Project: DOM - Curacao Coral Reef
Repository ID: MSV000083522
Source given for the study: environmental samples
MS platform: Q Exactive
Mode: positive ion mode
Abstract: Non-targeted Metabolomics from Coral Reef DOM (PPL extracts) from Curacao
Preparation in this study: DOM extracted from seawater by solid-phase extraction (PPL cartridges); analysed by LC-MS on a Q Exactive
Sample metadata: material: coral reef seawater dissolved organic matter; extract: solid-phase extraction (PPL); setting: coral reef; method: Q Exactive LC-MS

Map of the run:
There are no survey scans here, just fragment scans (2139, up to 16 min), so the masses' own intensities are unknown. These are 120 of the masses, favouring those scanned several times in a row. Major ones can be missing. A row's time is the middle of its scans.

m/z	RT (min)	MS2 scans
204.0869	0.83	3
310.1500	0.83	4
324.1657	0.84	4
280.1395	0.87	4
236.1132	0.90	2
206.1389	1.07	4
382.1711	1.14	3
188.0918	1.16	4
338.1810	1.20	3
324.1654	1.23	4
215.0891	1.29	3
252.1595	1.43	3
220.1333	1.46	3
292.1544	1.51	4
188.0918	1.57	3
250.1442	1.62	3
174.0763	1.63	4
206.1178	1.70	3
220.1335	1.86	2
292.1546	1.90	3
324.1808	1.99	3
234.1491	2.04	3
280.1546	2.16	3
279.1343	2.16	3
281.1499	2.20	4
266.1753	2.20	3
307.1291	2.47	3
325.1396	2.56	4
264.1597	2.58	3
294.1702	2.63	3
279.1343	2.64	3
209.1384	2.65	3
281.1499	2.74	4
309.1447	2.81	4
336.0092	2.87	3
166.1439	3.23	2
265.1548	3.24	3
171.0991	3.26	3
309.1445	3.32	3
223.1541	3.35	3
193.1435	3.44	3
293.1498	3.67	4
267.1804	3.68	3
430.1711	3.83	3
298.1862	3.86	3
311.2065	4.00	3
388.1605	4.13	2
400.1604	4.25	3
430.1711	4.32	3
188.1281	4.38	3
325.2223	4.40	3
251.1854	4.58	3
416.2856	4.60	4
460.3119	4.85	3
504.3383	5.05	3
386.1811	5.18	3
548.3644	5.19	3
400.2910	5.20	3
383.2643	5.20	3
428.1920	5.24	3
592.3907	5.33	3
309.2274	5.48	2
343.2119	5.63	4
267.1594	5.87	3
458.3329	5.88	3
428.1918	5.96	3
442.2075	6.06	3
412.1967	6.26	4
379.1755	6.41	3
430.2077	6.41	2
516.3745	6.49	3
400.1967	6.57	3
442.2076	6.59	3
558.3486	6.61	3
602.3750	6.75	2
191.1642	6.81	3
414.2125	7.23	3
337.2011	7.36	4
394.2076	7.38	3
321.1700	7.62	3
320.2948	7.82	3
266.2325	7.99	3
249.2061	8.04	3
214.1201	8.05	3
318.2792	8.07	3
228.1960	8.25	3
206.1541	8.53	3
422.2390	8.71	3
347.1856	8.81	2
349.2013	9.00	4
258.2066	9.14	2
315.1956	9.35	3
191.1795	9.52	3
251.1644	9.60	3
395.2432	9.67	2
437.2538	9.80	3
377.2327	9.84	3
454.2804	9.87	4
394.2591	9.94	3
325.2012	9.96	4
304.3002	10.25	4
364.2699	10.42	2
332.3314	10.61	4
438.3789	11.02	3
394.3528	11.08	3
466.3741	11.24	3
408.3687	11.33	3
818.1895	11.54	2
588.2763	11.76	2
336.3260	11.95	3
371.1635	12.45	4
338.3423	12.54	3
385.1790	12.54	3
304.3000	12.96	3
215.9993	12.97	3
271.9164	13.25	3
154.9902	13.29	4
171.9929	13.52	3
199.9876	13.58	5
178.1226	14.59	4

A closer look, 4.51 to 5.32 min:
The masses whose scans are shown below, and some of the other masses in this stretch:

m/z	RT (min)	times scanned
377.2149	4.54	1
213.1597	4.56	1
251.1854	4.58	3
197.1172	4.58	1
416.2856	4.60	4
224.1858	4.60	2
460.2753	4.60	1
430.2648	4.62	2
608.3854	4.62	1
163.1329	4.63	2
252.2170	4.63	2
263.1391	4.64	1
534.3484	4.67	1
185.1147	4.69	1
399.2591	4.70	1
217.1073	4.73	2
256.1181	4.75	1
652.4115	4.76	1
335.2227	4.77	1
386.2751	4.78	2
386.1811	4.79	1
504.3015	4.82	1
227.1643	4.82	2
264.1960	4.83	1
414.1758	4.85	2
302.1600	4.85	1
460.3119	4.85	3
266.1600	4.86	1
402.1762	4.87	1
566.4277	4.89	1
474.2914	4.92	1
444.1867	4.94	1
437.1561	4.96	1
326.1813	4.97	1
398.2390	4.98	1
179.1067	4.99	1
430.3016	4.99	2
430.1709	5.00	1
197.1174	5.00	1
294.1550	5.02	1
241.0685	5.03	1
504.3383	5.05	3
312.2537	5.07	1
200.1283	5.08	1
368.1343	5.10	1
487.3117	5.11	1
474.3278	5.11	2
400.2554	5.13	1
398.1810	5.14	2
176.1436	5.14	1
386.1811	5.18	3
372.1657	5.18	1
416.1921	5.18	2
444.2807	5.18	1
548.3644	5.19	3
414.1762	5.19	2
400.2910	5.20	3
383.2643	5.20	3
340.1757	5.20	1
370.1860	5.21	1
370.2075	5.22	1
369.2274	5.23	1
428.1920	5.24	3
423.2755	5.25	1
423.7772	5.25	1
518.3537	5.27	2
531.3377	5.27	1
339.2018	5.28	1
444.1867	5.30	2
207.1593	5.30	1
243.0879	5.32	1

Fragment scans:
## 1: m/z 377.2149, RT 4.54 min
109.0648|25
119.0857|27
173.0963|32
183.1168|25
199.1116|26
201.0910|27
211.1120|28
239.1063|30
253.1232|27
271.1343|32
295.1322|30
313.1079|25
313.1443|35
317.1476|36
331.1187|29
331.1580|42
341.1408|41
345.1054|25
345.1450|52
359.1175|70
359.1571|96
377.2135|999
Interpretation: Tentative composition C16H34NaO8+. Another ion of the same compound would help confirm this.

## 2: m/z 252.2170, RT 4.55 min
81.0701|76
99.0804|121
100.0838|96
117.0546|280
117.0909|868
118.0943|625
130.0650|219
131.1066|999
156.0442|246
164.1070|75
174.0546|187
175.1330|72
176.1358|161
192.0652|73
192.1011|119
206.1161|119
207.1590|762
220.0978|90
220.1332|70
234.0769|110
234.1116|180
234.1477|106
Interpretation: Likely formula C12H26O4 ([M+NH4]+, ion C12H30NO4+). This scan alone may not settle the call. Confidence 0.85.
Fragment ions:
- 81.0701 C6H9+
- 99.0804 C6H11O+
- 117.0546 C5H9O3+
- 117.0909 C6H13O2+
- 131.1066 C7H15O2+
- 175.1330 C9H19O3+
- 207.1590 C10H23O4+ (C2H7N lost)

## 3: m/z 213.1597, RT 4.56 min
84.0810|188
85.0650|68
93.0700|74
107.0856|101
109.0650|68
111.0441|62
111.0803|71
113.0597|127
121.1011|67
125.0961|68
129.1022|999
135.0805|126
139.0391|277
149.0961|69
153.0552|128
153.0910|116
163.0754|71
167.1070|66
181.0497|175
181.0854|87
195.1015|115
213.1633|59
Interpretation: Likely formula C11H20N2O2 ([M+H]+, ion C11H21N2O2+). Confidence 0.85.
Fragment ions:
- 84.0810 C5H10N+
- 85.0650 C5H9O+
- 93.0700 C7H9+
- 107.0856 C8H11+
- 109.0650 C7H9O+
- 111.0441 C6H7O2+
- 111.0803 C7H11O+
- 113.0597 C6H9O2+
- 121.1011 C9H13+ (C2H8N2O2 lost)
- 125.0961 C8H13O+ (C3H8N2O lost)
- 129.1022 C6H13N2O+ (C5H8O lost)
- 135.0805 C9H11O+
- 149.0961 C10H13O+
- 153.0910 C9H13O2+ (C2H8N2 lost)
- 167.1070 C10H15O2+ (CH6N2 lost)

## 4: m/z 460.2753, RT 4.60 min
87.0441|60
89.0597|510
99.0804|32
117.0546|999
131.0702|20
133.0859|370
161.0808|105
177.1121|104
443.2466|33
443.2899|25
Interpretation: [M+NH4]+ of C19H38O11, probably COC(=O)COCCOCCOCCOCCOCCOCCOCCOCCO. Confidence 0.74. Likely class: Carboxylic acids and derivatives.
Ranked candidates for C19H38O11 [M+NH4]+:
- COC(=O)COCCOCCOCCOCCOCCOCCOCCOCCO (74%)
- O=C(O)CCOCCOCCOCCOCCOCCOCCOCCOCCO (5%)
- other (21%)
Fragment ions:
- 87.0441 C4H7O2+
- 89.0597 C4H9O2+ (piece *CCOCCO)
- 117.0546 C5H9O3+
- 133.0859 C6H13O3+ (piece *CCOCCOCCO)
- 161.0808 C7H13O4+
- 177.1121 C8H17O4+ (piece *CCOCCOCCOCCO)

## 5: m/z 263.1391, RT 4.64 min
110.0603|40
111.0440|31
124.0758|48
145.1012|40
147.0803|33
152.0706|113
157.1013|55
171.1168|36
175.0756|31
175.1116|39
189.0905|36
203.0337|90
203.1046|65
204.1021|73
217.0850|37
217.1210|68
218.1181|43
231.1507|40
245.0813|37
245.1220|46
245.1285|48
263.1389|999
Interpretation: Losses from the precursor: H2O to 245.1285, CH3NO to 218.1181. By mass alone: 171.1168 C13H15+, 157.1013 C12H13+, 152.0706 C8H10NO2+, 145.1012 C11H13+, 124.0758 C7H10NO+, 111.0440 C6H7O2+, 110.0603 C6H8NO+.

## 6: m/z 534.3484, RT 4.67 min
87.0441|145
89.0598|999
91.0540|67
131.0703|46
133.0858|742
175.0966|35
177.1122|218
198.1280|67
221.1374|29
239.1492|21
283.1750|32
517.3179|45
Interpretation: Likely formula C23H48O12 ([M+NH4]+, ion C23H52NO12+). Confidence 0.98. Likely class: Organooxygen compounds.
Fragment ions:
- 87.0441 C4H7O2+
- 89.0598 C4H9O2+
- 91.0540 C7H7+
- 131.0703 C6H11O3+
- 133.0858 C6H13O3+
- 177.1122 C8H17O4+
- 198.1280 C14H16N+

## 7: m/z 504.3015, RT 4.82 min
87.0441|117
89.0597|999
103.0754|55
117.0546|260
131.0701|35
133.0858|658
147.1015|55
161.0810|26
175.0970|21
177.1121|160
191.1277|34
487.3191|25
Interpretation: Likely formula C21H42O12 ([M+NH4]+, ion C21H46NO12+). Confidence 0.96. Likely class: Carboxylic acids and derivatives.
Ranked candidates for C21H42O12 [M+NH4]+:
- O=C(O)CCOCCOCCOCCOCCOCCOCCOCCOCCOCCO (15%)
- COC(=O)COCCOCCOCCOCCOCCOCCOCCOCCOCCO (7%)
- other (78%)
Fragment ions:
- 87.0441 C4H7O2+
- 89.0597 C4H9O2+
- 103.0754 C5H11O2+
- 117.0546 C5H9O3+
- 133.0858 C6H13O3+
- 147.1015 C7H15O3+
- 177.1121 C8H17O4+

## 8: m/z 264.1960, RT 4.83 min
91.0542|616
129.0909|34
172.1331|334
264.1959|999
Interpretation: The ion is C16H26NO2+. Confidence 1.00.
Fragment ions:
- 91.0542 C7H7+
- 129.0909 C7H13O2+
- 172.1331 C9H18NO2+ (C7H8 lost)
- 264.1959 precursor

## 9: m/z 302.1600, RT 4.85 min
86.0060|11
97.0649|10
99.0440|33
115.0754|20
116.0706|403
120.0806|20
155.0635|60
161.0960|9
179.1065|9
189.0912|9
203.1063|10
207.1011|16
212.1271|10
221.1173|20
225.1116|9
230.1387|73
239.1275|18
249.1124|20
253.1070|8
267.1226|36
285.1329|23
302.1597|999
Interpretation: The ion is C14H24NO6+. Confidence 0.96.
Fragment ions:
- 99.0440 C5H7O2+
- 115.0754 C6H11O2+
- 116.0706 C5H10NO2+
- 120.0806 C8H10N+
- 207.1011 C12H15O3+
- 221.1173 C13H17O3+
- 230.1387 C11H20NO4+ (C3H4O2 lost)
- 239.1275 C13H19O4+ (CH5NO2 lost)
- 249.1124 C14H17O4+ (2 H2O + NH3 lost)
- 267.1226 C14H19O5+ (H2O + NH3 lost)
- 285.1329 C14H21O6+ (NH3 lost)
- 302.1597 precursor

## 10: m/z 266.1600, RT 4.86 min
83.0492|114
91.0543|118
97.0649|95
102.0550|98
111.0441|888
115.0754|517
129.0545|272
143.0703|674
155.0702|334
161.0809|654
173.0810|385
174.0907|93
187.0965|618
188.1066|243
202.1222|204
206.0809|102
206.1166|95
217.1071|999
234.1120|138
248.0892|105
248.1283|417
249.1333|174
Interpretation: Likely formula C11H20O6 ([M+NH4]+, ion C11H24NO6+). Confidence 0.96.
Ranked candidates for C11H20O6 [M+NH4]+:
- 6-O-[2-(2-hydroxyethoxy)ethyl] 1-O-methyl hexanedioate, COC(=O)CCCCC(=O)OCCOCCO (in silico) (15%)
- O=C(O)CCCCCC(=O)OCCOCCO (in silico) (3%)
- other (82%)
Fragment ions:
- 83.0492 C5H7O+
- 91.0543 C7H7+
- 97.0649 C6H9O+
- 111.0441 C6H7O2+
- 115.0754 C6H11O2+
- 129.0545 C6H9O3+
- 143.0703 C7H11O3+
- 155.0702 C8H11O3+
- 161.0809 C7H13O4+
- 173.0810 C8H13O4+
- 187.0965 C9H15O4+
- 217.1071 C10H17O5+

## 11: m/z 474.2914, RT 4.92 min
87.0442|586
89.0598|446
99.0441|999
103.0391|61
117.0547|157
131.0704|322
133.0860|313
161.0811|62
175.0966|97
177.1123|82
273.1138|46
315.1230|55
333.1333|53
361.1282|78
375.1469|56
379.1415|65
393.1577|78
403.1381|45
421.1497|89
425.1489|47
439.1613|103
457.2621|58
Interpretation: Likely formula C20H40O11 ([M+NH4]+, ion C20H44NO11+). Confidence 0.94.
Ranked candidates for C20H40O11 [M+NH4]+:
- COC(=O)CCOCCOCCOCCOCCOCCOCCOCCOCCO (45%)
- other (55%)
Fragment ions:
- 87.0442 C4H7O2+
- 89.0598 C4H9O2+
- 99.0441 C5H7O2+
- 103.0391 C4H7O3+
- 117.0547 C5H9O3+
- 131.0704 C6H11O3+
- 133.0860 C6H13O3+
- 161.0811 C7H13O4+
- 175.0966 C8H15O4+
- 177.1123 C8H17O4+

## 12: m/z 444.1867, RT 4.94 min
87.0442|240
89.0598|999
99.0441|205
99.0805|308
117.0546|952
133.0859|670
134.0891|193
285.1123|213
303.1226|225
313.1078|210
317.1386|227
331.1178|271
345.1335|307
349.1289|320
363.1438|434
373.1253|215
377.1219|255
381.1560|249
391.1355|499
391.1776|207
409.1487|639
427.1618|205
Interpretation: Likely formula C20H26O10 ([M+NH4]+, ion C20H30NO10+). Confidence 0.96.
Fragment ions:
- 87.0442 C4H7O2+
- 89.0598 C4H9O2+
- 99.0441 C5H7O2+
- 99.0805 C6H11O+
- 117.0546 C5H9O3+
- 133.0859 C6H13O3+
- 285.1123 C17H17O4+
- 303.1226 C17H19O5+
- 313.1078 C18H17O5+
- 317.1386 C18H21O5+
- 331.1178 C18H19O6+
- 345.1335 C19H21O6+
- 349.1289 C18H21O7+
- 363.1438 C19H23O7+
- 377.1219 C19H21O8+
- 409.1487 C20H25O9+ (H2O + NH3 lost)

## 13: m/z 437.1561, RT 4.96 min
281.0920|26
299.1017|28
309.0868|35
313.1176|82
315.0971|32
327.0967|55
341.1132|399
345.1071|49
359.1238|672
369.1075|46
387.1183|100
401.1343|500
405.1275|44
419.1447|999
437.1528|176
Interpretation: Level 4: C20H24N2O9 | [M+H]+.
Fragment ions:
- 313.1176 C17H17N2O4+
- 327.0967 C17H15N2O5+
- 341.1132 C18H17N2O5+
- 345.1071 C17H17N2O6+ (C3H8O3 lost)
- 359.1238 C18H19N2O6+ (C2H6O3 lost)
- 369.1075 C19H17N2O6+
- 387.1183 C19H19N2O7+
- 401.1343 C20H21N2O7+ (2 H2O lost)
- 419.1447 C20H23N2O8+ (H2O lost)
- 437.1528 precursor

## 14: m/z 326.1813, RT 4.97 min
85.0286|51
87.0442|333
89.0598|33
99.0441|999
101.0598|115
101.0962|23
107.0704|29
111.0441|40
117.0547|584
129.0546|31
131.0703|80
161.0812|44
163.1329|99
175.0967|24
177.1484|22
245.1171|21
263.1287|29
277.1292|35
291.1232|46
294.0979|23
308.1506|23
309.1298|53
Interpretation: Likely formula C13H24O8 ([M+NH4]+, ion C13H28NO8+). Confidence 0.99.
Fragment ions:
- 85.0286 C4H5O2+
- 87.0442 C4H7O2+
- 99.0441 C5H7O2+
- 101.0598 C5H9O2+
- 117.0547 C5H9O3+
- 131.0703 C6H11O3+
- 161.0812 C7H13O4+
- 163.1329 C8H19O3+

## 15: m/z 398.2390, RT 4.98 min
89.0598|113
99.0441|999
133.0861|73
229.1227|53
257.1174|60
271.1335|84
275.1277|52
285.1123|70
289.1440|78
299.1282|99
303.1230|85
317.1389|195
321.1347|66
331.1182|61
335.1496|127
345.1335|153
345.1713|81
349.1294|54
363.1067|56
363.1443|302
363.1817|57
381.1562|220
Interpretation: Likely formula C17H32O9 ([M+NH4]+, ion C17H36NO9+). Confidence 0.95.
Ranked candidates for C17H32O9 [M+NH4]+:
- C=CC(=O)OCCOCCOCCOCCOCCOCCOCCO (44%)
- other (56%)
Fragment ions:
- 89.0598 C4H9O2+
- 99.0441 C5H7O2+
- 133.0861 C6H13O3+

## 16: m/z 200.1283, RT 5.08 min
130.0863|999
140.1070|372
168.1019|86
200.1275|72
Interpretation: The ion is C10H18NO3+. Confidence 1.00.
Fragment ions:
- 130.0863 C6H12NO2+ (C4H6O lost)
- 140.1070 C8H14NO+ (C2H4O2 lost)
- 168.1019 C9H14NO2+ (CH4O lost)
- 200.1275 precursor

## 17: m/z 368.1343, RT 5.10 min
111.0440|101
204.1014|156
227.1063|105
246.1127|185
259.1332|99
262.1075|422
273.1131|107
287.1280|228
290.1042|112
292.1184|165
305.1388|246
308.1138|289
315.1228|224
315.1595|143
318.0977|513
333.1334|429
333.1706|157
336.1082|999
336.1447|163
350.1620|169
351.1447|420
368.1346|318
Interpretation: Likely formula C17H21NO8 ([M+H]+, ion C17H22NO8+). Confidence 0.87.
Fragment ions:
- 111.0440 C6H7O2+
- 204.1014 C12H14NO2+
- 227.1063 C15H15O2+
- 246.1127 C14H16NO3+
- 259.1332 C16H19O3+
- 262.1075 C14H16NO4+
- 273.1131 C16H17O4+ (CH5NO4 lost)
- 292.1184 C15H18NO5+ (C2H4O3 lost)
- 308.1138 C15H18NO6+ (C2H4O2 lost)
- 318.0977 C16H16NO6+
- 336.1082 C16H18NO7+ (CH4O lost)
- 368.1346 precursor

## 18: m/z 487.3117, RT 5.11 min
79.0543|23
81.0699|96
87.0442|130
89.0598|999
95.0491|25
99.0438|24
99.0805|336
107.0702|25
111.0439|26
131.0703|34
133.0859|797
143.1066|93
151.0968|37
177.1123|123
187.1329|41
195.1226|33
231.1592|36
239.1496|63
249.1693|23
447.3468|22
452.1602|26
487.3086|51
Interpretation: The ion is C22H47O11+. Confidence 0.98. Likely class: Organooxygen compounds.
Fragment ions:
- 81.0699 C6H9+
- 87.0442 C4H7O2+
- 89.0598 C4H9O2+
- 99.0805 C6H11O+
- 133.0859 C6H13O3+
- 143.1066 C8H15O2+
- 177.1123 C8H17O4+
- 187.1329 C10H19O3+
- 239.1496 C10H23O6+
- 487.3086 precursor

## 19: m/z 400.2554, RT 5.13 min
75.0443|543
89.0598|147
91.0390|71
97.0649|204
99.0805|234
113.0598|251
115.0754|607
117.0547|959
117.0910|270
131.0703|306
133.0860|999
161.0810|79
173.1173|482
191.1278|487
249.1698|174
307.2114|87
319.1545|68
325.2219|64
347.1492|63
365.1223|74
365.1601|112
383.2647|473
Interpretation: Likely formula C17H34O9 ([M+NH4]+, ion C17H38NO9+). Confidence 0.93.
Fragment ions:
- 75.0443 C3H7O2+
- 89.0598 C4H9O2+
- 91.0390 C3H7O3+
- 97.0649 C6H9O+
- 99.0805 C6H11O+
- 113.0598 C6H9O2+
- 115.0754 C6H11O2+
- 117.0547 C5H9O3+
- 117.0910 C6H13O2+
- 131.0703 C6H11O3+
- 133.0860 C6H13O3+
- 161.0810 C7H13O4+
- 173.1173 C9H17O3+
- 191.1278 C9H19O4+
- 249.1698 C12H25O5+
- 307.2114 C15H31O6+ (C2H7NO3 lost)
- 325.2219 C15H33O7+ (C2H5NO2 lost)

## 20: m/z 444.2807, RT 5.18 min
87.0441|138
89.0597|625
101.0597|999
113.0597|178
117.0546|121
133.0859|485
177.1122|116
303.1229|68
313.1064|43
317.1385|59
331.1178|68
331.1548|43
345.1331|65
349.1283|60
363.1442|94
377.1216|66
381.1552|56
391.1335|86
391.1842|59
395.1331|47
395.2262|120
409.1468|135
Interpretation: Likely formula C19H38O10 ([M+NH4]+, ion C19H42NO10+). Confidence 0.94.
Ranked candidates for C19H38O10 [M+NH4]+:
- COC(=O)CCCOCCOCCOCCOCCOCCOCCOCCO (in silico) (7%)
- CCOC(=O)CCOCCOCCOCCOCCOCCOCCOCCO (6%)
- other (87%)
Fragment ions:
- 87.0441 C4H7O2+
- 89.0597 C4H9O2+
- 101.0597 C5H9O2+
- 113.0597 C6H9O2+
- 117.0546 C5H9O3+
- 133.0859 C6H13O3+
- 177.1122 C8H17O4+
- 395.2262 C18H35O9+

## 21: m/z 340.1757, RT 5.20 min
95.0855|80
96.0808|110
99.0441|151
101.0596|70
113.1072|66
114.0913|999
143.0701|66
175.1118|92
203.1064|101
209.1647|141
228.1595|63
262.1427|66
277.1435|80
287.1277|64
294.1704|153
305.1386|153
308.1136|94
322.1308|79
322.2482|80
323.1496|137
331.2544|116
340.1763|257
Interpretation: The ion is C17H26NO6+. Confidence 0.91.
Fragment ions:
- 95.0855 C7H11+
- 96.0808 C6H10N+
- 99.0441 C5H7O2+
- 101.0596 C5H9O2+
- 114.0913 C6H12NO+
- 143.0701 C7H11O3+
- 175.1118 C12H15O+
- 203.1064 C13H15O2+
- 228.1595 C12H22NO3+
- 277.1435 C16H21O4+ (CH5NO2 lost)
- 287.1277 C17H19O4+ (2 H2O + NH3 lost)
- 294.1704 C16H24NO4+ (CH2O2 lost)
- 305.1386 C17H21O5+ (H2O + NH3 lost)
- 323.1496 C17H23O6+ (NH3 lost)
- 340.1763 precursor

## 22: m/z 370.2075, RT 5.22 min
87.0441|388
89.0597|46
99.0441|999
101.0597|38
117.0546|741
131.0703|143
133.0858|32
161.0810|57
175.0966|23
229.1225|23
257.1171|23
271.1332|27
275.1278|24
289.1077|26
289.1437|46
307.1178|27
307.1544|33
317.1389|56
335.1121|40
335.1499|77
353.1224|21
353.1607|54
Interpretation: Likely formula C15H28O9 ([M+NH4]+, ion C15H32NO9+). Confidence 0.97. Likely class: Carboxylic acids and derivatives.
Ranked candidates for C15H28O9 [M+NH4]+:
- COC(=O)CCOCCOCCOCCOCCOCCC(=O)O (10%)
- COC(=O)CCOCCOCCOCCOCCOCC(=O)OC (4%)
- other (86%)
Fragment ions:
- 87.0441 C4H7O2+
- 89.0597 C4H9O2+
- 99.0441 C5H7O2+
- 117.0546 C5H9O3+
- 131.0703 C6H11O3+
- 161.0810 C7H13O4+

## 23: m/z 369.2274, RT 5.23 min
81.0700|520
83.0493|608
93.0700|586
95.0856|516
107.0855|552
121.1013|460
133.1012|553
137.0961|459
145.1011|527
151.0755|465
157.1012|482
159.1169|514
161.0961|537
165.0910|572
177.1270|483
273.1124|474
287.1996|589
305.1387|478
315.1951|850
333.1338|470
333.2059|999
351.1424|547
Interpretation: Tentative composition C20H33O6+. Confidence 0.89.
Fragment ions:
- 81.0700 C6H9+
- 83.0493 C5H7O+
- 93.0700 C7H9+
- 95.0856 C7H11+
- 107.0855 C8H11+
- 121.1013 C9H13+
- 133.1012 C10H13+
- 137.0961 C9H13O+
- 145.1011 C11H13+
- 151.0755 C9H11O2+
- 157.1012 C12H13+
- 159.1169 C12H15+
- 161.0961 C11H13O+
- 165.0910 C10H13O2+
- 177.1270 C12H17O+
- 287.1996 C19H27O2+
- 315.1951 C20H27O3+ (3 H2O lost)
- 333.2059 C20H29O4+ (2 H2O lost)

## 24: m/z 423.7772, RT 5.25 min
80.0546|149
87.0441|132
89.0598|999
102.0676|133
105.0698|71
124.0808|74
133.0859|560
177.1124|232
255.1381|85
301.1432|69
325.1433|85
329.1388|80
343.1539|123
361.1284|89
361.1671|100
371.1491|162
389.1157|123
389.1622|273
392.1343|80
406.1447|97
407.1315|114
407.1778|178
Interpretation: By mass alone: 133.0859 C6H13O3+, 105.0698 C8H9+, 89.0598 C4H9O2+, 87.0441 C4H7O2+. Often a marker: 133.0859 (polyethylene glycol unit), 89.0598 (polyethylene glycol unit); isomers are possible.

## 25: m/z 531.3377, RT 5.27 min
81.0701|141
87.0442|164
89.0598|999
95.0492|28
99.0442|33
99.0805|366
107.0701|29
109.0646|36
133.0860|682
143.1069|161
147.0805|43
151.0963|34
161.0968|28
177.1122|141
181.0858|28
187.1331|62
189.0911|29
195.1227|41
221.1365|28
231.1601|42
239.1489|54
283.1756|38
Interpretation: The ion is C24H51O12+. Confidence 0.98.
Fragment ions:
- 81.0701 C6H9+
- 87.0442 C4H7O2+
- 89.0598 C4H9O2+
- 99.0805 C6H11O+
- 133.0860 C6H13O3+
- 143.1069 C8H15O2+
- 147.0805 C10H11O+
- 177.1122 C8H17O4+
- 187.1331 C10H19O3+
- 195.1227 C8H19O5+
- 239.1489 C10H23O6+

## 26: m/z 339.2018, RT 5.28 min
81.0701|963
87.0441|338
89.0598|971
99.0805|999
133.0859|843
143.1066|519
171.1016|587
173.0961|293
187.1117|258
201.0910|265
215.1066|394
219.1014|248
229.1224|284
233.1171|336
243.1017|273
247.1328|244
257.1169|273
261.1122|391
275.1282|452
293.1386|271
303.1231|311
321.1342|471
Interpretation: Likely formula C15H30O8 ([M+H]+, ion C15H31O8+). Confidence 0.85.
Fragment ions:
- 81.0701 C6H9+
- 87.0441 C4H7O2+
- 89.0598 C4H9O2+
- 99.0805 C6H11O+
- 133.0859 C6H13O3+
- 143.1066 C8H15O2+
- 171.1016 C9H15O3+
- 173.0961 C12H13O+

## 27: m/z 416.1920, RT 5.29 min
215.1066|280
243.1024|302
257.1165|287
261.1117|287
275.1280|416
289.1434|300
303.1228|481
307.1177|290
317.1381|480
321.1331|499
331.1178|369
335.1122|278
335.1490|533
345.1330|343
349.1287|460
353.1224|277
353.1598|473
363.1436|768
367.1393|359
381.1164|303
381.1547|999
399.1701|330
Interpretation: Likely formula C19H26O9 ([M+NH4]+, ion C19H30NO9+). Confidence 0.97.
Fragment ions:
- 215.1066 C14H15O2+
- 257.1165 C16H17O3+
- 275.1280 C16H19O4+
- 289.1434 C17H21O4+
- 303.1228 C17H19O5+
- 307.1177 C16H19O6+
- 317.1381 C18H21O5+
- 321.1331 C17H21O6+
- 331.1178 C18H19O6+
- 335.1122 C17H19O7+
- 335.1490 C18H23O6+
- 345.1330 C19H21O6+
- 349.1287 C18H21O7+
- 353.1224 C17H21O8+
- 353.1598 C18H25O7+ (CH5NO2 lost)
- 363.1436 C19H23O7+ (2 H2O + NH3 lost)
- 367.1393 C18H23O8+
- 381.1547 C19H25O8+ (H2O + NH3 lost)

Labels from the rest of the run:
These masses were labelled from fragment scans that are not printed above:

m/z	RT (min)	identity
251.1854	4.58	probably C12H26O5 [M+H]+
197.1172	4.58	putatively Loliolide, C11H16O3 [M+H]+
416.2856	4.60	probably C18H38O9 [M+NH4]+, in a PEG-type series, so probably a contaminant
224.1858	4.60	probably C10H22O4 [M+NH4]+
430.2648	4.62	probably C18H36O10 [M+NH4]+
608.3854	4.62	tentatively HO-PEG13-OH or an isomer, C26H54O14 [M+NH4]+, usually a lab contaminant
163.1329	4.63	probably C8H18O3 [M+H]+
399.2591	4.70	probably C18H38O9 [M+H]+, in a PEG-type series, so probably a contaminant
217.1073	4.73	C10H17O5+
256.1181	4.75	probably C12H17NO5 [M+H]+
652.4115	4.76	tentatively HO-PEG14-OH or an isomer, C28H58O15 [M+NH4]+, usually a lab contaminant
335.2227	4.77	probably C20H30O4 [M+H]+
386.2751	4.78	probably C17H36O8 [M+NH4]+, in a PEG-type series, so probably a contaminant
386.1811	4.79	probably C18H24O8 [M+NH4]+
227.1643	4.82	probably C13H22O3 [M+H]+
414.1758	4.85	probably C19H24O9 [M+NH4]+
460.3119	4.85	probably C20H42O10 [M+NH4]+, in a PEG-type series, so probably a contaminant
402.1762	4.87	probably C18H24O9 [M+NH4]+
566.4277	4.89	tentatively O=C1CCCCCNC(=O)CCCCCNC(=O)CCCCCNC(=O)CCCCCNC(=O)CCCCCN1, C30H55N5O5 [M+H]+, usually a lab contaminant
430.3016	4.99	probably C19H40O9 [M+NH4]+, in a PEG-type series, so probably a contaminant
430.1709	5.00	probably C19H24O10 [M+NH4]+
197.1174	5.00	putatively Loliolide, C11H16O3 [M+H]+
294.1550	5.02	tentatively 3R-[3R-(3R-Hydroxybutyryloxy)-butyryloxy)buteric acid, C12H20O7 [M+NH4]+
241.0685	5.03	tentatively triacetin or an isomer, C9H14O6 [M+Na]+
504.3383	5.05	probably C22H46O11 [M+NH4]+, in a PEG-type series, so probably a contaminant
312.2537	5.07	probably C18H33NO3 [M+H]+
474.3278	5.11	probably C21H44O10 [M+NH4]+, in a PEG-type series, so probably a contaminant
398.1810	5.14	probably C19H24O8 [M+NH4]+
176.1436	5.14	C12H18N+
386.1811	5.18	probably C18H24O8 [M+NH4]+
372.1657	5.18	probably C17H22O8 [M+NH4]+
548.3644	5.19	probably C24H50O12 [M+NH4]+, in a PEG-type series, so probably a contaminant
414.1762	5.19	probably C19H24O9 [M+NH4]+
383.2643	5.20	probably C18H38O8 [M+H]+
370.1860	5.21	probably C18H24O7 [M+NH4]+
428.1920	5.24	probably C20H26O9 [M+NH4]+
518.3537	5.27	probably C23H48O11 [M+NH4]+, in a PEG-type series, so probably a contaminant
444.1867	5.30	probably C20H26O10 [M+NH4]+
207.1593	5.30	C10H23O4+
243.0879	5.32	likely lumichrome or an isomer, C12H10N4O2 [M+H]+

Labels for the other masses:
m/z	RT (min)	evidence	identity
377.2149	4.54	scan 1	tentatively C16H34NaO8+
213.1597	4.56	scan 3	probably C11H20N2O2 [M+H]+
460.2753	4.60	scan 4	likely COC(=O)COCCOCCOCCOCCOCCOCCOCCOCCO, C19H38O11 [M+NH4]+, usually a lab contaminant
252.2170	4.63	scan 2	probably C12H26O4 [M+NH4]+
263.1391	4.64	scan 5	unknown
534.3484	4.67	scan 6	probably C23H48O12 [M+NH4]+, in a PEG-type series, so probably a contaminant
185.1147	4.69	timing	probably [M+Na]+ of the molecule that gives 163.1329 (C8H18O3)
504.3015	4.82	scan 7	probably C21H42O12 [M+NH4]+, in a PEG-type series, so probably a contaminant
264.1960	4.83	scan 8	C16H26NO2+
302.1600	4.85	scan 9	C14H24NO6+
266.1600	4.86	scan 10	probably C11H20O6 [M+NH4]+
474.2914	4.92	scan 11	probably C20H40O11 [M+NH4]+
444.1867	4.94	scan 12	probably C20H26O10 [M+NH4]+
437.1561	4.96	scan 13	probably C20H24N2O9 [M+H]+
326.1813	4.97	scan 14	probably C13H24O8 [M+NH4]+
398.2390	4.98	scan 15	probably C17H32O9 [M+NH4]+
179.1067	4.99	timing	probably [M+H-H2O]+ of the molecule that gives 197.1174 (putatively Loliolide)
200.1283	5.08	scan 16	C10H18NO3+
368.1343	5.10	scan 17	probably C17H21NO8 [M+H]+
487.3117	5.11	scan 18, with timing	probably [M+H]+ of the molecule that gives 504.3383 (C22H46O11), in a PEG-type series, so probably a contaminant
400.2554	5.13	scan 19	probably C17H34O9 [M+NH4]+
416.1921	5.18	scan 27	probably C19H26O9 [M+NH4]+
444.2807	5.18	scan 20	probably C19H38O10 [M+NH4]+
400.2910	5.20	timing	probably [M+NH4]+ of the molecule that gives 383.2643 (C18H38O8)
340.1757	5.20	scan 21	C17H26NO6+
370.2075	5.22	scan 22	probably C15H28O9 [M+NH4]+
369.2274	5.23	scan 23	tentatively C20H33O6+
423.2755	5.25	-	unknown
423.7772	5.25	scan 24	unknown
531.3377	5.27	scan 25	C24H51O12+, in a PEG-type series, so probably a contaminant
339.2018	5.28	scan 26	probably C15H30O8 [M+H]+

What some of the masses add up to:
- At 4.63 min, 2 masses probably come from one molecule, C8H18O3: 163.1329 [M+H]+ and 185.1147 [M+Na]+.
- At 5.00 min, 2 masses probably come from one molecule, putatively Loliolide (C11H16O3): 197.1174 [M+H]+ and 179.1067 [M+H-H2O]+.
- At 5.05 min, 2 masses probably come from one molecule, C22H46O11, in a PEG-type series, so probably a contaminant: 504.3383 [M+NH4]+ and 487.3117 [M+H]+.
- At 5.20 min, 2 masses probably come from one molecule, C18H38O8: 383.2643 [M+H]+ and 400.2910 [M+NH4]+.